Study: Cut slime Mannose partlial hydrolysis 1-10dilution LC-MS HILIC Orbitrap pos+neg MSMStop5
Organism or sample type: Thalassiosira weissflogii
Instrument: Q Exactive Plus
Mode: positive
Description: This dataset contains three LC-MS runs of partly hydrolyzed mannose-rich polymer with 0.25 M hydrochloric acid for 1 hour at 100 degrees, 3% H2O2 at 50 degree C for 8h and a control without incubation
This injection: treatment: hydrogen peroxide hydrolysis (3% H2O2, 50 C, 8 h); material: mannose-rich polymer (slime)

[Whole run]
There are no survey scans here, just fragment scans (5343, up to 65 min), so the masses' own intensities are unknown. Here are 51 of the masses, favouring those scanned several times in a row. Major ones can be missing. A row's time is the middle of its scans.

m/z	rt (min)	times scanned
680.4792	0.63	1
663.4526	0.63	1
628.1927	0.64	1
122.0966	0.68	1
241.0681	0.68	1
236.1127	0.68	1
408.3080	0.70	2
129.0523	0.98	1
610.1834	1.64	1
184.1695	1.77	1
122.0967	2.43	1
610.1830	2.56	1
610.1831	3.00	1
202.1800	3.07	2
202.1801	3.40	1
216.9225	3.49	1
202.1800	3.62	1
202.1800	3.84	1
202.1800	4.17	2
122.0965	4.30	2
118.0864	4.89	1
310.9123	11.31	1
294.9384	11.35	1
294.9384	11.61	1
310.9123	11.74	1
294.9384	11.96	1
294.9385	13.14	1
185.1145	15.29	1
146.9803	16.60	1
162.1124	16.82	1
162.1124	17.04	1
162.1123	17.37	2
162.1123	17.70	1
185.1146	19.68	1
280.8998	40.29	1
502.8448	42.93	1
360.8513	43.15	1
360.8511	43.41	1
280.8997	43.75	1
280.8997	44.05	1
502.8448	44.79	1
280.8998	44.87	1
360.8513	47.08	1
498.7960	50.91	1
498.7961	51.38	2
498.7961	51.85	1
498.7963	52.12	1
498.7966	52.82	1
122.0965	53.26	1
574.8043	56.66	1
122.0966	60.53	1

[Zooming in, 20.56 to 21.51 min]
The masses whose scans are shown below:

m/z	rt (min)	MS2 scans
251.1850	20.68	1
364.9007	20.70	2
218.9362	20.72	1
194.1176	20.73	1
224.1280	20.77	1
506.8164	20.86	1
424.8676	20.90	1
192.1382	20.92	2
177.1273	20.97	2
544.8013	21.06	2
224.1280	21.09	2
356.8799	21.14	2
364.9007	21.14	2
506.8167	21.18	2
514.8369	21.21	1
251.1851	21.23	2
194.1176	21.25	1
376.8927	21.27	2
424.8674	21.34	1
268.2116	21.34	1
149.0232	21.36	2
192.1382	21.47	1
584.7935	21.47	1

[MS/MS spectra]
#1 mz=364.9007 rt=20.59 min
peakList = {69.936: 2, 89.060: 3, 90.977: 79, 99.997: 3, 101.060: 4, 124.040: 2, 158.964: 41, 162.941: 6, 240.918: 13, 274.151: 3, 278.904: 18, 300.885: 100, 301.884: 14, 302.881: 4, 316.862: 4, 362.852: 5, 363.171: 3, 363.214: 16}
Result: Likely inorganic or metal-containing ion.

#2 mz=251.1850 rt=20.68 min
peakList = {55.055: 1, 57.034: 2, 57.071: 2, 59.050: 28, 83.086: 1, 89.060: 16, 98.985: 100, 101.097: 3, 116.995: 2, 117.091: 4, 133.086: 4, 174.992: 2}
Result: Composition C12H27O5+; not identified further. Some main peaks are unassigned, so the spectrum may be mixed.

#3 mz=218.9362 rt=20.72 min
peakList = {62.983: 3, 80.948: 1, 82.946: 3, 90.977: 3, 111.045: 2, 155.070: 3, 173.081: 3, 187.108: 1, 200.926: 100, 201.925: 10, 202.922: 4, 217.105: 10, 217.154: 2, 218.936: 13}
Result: Likely inorganic or metal-containing ion.

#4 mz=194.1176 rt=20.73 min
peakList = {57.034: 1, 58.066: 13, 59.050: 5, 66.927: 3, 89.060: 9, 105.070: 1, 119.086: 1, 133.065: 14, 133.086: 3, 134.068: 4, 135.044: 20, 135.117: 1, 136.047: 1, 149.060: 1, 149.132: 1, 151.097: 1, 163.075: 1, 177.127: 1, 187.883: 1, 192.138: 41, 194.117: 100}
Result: C11H16NO2+; most likely C11H15NO2 as [M+H]+. No structure assigned.
Candidates for C11H15NO2 [M+H]+, with the chance of each: 3,4-Methylenedioxy-N-methylamphetamine (MDMA), CNC(C)Cc1ccc2c(c1)OCO2: 44% | 1,3-Benzodioxolylbutanamine, CCC(N)Cc1ccc2c(c1)OCO2: 7% | CNC(C)Cc1cccc(C(=O)O)c1 (in silico): 4% | other: 45%
Assigned peaks: 58.066 C3H8N+ loss of C8H8O2 | 59.050 C3H7O+ loss of C8H9NO | 133.065 C9H9O+ loss of C2H7NO | 135.044 C8H7O2+ loss of C3H9N | 194.117 C11H16NO2+ precursor

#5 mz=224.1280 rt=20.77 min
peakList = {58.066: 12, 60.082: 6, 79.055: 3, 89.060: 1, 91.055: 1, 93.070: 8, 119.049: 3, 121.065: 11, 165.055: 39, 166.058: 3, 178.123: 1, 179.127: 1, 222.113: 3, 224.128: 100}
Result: Composition C12H18NO3+; not identified further.
Assigned peaks: 58.066 C3H8N+ loss of C9H10O3 | 60.082 C3H10N+ loss of C9H8O3 | 79.055 C6H7+ loss of C6H11NO3 | 93.070 C7H9+ loss of C5H9NO3 | 119.049 C8H7O+ loss of C4H11NO2 | 121.065 C8H9O+ loss of C4H9NO2 | 165.055 C9H9O3+ loss of C3H9N | 224.128 C12H18NO3+ precursor

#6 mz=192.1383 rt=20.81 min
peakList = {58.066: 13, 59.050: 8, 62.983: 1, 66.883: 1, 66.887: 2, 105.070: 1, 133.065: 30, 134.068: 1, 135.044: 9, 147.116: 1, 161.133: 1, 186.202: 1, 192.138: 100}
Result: C12H18NO+; most likely C12H17NO as [M+H]+. No structure assigned.
Assigned peaks: 58.066 C3H8N+ loss of C9H10O | 59.050 C3H7O+ loss of C9H11N | 133.065 C9H9O+ loss of C3H9N | 192.138 C12H18NO+ precursor

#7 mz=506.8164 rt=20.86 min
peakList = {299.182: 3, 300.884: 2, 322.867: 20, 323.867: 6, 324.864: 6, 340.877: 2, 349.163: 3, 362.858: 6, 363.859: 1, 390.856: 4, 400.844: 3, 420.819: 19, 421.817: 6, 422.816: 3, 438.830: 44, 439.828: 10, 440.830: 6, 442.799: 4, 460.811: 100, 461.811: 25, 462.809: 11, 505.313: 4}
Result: Likely inorganic or metal-containing ion.

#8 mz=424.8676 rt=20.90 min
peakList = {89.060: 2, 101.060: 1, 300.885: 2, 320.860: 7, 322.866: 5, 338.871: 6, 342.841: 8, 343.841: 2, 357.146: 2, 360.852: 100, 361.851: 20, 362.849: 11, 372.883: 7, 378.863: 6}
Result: Likely inorganic or metal-containing ion.

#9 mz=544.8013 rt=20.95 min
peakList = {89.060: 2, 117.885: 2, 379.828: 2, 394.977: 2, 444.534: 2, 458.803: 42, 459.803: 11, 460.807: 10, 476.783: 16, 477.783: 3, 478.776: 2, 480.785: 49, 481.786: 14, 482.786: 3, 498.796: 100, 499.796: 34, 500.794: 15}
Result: Likely inorganic or metal-containing ion.

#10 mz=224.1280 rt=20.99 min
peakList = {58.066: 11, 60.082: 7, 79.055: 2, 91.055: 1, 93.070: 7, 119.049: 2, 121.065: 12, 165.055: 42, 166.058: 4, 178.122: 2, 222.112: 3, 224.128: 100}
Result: Composition C12H18NO3+; not identified further.
Assigned peaks: 58.066 C3H8N+ loss of C9H10O3 | 60.082 C3H10N+ loss of C9H8O3 | 79.055 C6H7+ loss of C6H11NO3 | 93.070 C7H9+ loss of C5H9NO3 | 119.049 C8H7O+ loss of C4H11NO2 | 121.065 C8H9O+ loss of C4H9NO2 | 165.055 C9H9O3+ loss of C3H9N | 224.128 C12H18NO3+ precursor

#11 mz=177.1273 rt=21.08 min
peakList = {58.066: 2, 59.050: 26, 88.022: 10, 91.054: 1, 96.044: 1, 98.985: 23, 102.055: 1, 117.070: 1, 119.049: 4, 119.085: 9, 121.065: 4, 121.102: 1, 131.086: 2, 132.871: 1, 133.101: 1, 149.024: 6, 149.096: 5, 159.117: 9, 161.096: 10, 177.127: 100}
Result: C12H17O+; most likely C12H16O as [M+H]+. No structure assigned.
Assigned peaks: 59.050 C3H7O+ loss of C9H10 | 117.070 C9H9+ loss of C3H8O | 119.049 C8H7O+ loss of C4H10 | 119.085 C9H11+ loss of C3H6O | 121.065 C8H9O+ loss of C4H8 | 131.086 C10H11+ loss of C2H6O | 149.096 C10H13O+ loss of C2H4 | 159.117 C12H15+ loss of H2O | 161.096 C11H13O+ loss of CH4 | 177.127 C12H17O+ precursor

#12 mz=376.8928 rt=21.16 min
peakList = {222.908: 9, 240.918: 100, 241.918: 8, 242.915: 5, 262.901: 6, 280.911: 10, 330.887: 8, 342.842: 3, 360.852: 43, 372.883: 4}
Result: Likely inorganic or metal-containing ion.

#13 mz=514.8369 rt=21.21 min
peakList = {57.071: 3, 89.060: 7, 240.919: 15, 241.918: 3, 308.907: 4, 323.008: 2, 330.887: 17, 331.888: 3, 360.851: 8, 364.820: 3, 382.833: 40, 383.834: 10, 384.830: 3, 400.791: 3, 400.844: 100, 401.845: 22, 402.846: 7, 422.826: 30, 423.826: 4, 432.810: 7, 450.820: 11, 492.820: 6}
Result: Likely inorganic or metal-containing ion.

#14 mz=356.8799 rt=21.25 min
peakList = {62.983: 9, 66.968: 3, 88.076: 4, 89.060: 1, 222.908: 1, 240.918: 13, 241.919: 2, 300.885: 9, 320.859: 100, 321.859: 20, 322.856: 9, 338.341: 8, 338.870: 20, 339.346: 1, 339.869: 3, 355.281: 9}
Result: Likely inorganic or metal-containing ion.

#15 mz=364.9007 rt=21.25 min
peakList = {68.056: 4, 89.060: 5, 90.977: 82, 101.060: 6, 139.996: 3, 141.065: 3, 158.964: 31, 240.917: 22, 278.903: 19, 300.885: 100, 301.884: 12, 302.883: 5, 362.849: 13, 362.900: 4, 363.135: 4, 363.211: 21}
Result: Likely inorganic or metal-containing ion.

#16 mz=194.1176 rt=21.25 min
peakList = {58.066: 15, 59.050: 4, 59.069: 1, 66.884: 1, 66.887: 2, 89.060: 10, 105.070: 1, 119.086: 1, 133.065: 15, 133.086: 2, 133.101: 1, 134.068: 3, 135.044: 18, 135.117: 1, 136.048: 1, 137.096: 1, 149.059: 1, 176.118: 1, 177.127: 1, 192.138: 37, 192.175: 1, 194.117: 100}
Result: C11H16NO2+; most likely C11H15NO2 as [M+H]+. No structure assigned.
Candidates for C11H15NO2 [M+H]+, with the chance of each: 3,4-Methylenedioxy-N-methylamphetamine (MDMA), CNC(C)Cc1ccc2c(c1)OCO2: 44% | 1,3-Benzodioxolylbutanamine, CCC(N)Cc1ccc2c(c1)OCO2: 7% | other: 49%
Assigned peaks: 58.066 C3H8N+ loss of C8H8O2 | 59.050 C3H7O+ loss of C8H9NO | 133.065 C9H9O+ loss of C2H7NO | 135.044 C8H7O2+ loss of C3H9N | 194.117 C11H16NO2+ precursor

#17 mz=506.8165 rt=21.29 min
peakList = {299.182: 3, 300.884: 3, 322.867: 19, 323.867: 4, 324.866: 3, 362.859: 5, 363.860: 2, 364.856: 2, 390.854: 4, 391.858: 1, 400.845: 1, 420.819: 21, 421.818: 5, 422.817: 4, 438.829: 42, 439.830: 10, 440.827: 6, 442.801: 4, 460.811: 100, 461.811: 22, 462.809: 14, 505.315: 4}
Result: Likely inorganic or metal-containing ion.

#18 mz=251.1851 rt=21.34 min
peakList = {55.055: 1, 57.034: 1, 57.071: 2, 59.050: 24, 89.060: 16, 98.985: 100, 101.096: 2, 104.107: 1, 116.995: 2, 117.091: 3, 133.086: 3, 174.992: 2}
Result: Composition C12H27O5+; not identified further. Some main peaks are unassigned, so the spectrum may be mixed.

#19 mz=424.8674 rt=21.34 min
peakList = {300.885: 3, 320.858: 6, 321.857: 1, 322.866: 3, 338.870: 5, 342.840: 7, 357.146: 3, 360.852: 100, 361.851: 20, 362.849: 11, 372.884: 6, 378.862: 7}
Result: Likely inorganic or metal-containing ion.

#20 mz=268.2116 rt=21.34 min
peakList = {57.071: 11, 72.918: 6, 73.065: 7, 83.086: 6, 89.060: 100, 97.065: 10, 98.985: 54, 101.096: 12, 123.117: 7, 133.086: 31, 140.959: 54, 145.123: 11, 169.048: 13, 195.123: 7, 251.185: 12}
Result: Likely Tetraethyleneglycol monobutyl ether, CCCCOCCOCCOCCOCCO or a close isomer (C12H26O5, [M+NH4]+).
Candidates for C12H26O5 [M+NH4]+, with the chance of each: Tetraethyleneglycol monobutyl ether, CCCCOCCOCCOCCOCCO: 42% | other: 58%
Assigned peaks: 57.071 C4H9+ | 73.065 C4H9O+ | 83.086 C6H11+ | 89.060 C4H9O2+ | 97.065 C6H9O+ | 101.096 C6H13O+ | 123.117 C9H15+ | 133.086 C6H13O3+ | 145.123 C8H17O2+ | 195.123 C8H19O5+ loss of C4H11N | 251.185 C12H27O5+ loss of NH3

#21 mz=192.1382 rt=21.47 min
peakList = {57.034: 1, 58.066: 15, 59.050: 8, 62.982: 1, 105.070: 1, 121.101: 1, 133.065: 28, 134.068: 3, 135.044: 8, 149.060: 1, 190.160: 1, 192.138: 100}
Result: C12H18NO+; most likely C12H17NO as [M+H]+. No structure assigned.
Assigned peaks: 58.066 C3H8N+ loss of C9H10O | 59.050 C3H7O+ loss of C9H11N | 133.065 C9H9O+ loss of C3H9N | 192.138 C12H18NO+ precursor

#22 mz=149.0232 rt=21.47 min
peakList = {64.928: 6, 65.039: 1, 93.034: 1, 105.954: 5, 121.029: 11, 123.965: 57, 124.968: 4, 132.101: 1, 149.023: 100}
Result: Composition C8H5O3+; not identified further.

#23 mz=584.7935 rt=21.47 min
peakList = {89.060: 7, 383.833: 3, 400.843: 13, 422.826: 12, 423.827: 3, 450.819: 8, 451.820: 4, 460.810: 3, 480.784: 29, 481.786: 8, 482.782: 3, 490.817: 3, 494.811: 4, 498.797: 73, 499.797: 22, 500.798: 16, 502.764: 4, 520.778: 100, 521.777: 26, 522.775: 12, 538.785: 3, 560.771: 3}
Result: Likely inorganic or metal-containing ion.

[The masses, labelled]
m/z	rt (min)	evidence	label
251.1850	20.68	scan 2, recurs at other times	probably C12H27O5+ (the spectrum may be mixed) (perhaps background, or a peak's tail)
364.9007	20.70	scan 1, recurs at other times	probably an inorganic or metal-containing ion (perhaps background, or a peak's tail)
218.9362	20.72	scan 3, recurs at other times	probably an inorganic or metal-containing ion (perhaps background, or a peak's tail)
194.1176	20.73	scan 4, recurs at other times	probably C11H15NO2 [M+H]+ (perhaps background, or a peak's tail)
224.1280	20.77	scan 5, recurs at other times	C12H18NO3+ (perhaps background, or a peak's tail)
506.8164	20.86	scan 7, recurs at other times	probably an inorganic or metal-containing ion (perhaps background, or a peak's tail)
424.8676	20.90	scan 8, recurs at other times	probably an inorganic or metal-containing ion (perhaps background, or a peak's tail)
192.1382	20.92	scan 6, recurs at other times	probably C12H17NO [M+H]+ (perhaps background, or a peak's tail)
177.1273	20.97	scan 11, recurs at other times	probably C12H16O [M+H]+ (perhaps background, or a peak's tail)
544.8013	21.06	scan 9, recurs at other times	probably an inorganic or metal-containing ion (perhaps background, or a peak's tail)
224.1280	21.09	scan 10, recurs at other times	C12H18NO3+ (perhaps background, or a peak's tail)
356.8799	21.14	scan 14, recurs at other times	probably an inorganic or metal-containing ion (perhaps background, or a peak's tail)
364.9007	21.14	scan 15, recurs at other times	probably an inorganic or metal-containing ion (perhaps background, or a peak's tail)
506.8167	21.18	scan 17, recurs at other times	probably an inorganic or metal-containing ion (perhaps background, or a peak's tail)
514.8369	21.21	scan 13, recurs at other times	probably an inorganic or metal-containing ion (perhaps background, or a peak's tail)
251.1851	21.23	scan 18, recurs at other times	probably C12H27O5+ (the spectrum may be mixed) (perhaps background, or a peak's tail)
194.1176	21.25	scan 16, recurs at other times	probably C11H15NO2 [M+H]+ (perhaps background, or a peak's tail)
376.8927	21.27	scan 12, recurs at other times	probably an inorganic or metal-containing ion (perhaps background, or a peak's tail)
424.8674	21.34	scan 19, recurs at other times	probably an inorganic or metal-containing ion (perhaps background, or a peak's tail)
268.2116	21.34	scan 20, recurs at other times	likely Tetraethyleneglycol monobutyl ether or an isomer, C12H26O5 [M+NH4]+, usually a lab contaminant (perhaps background, or a peak's tail)
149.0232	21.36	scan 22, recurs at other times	probably C8H5O3+ (perhaps background, or a peak's tail)
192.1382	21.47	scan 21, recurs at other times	probably C12H17NO [M+H]+ (perhaps background, or a peak's tail)
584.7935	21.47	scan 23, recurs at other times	probably an inorganic or metal-containing ion (perhaps background, or a peak's tail)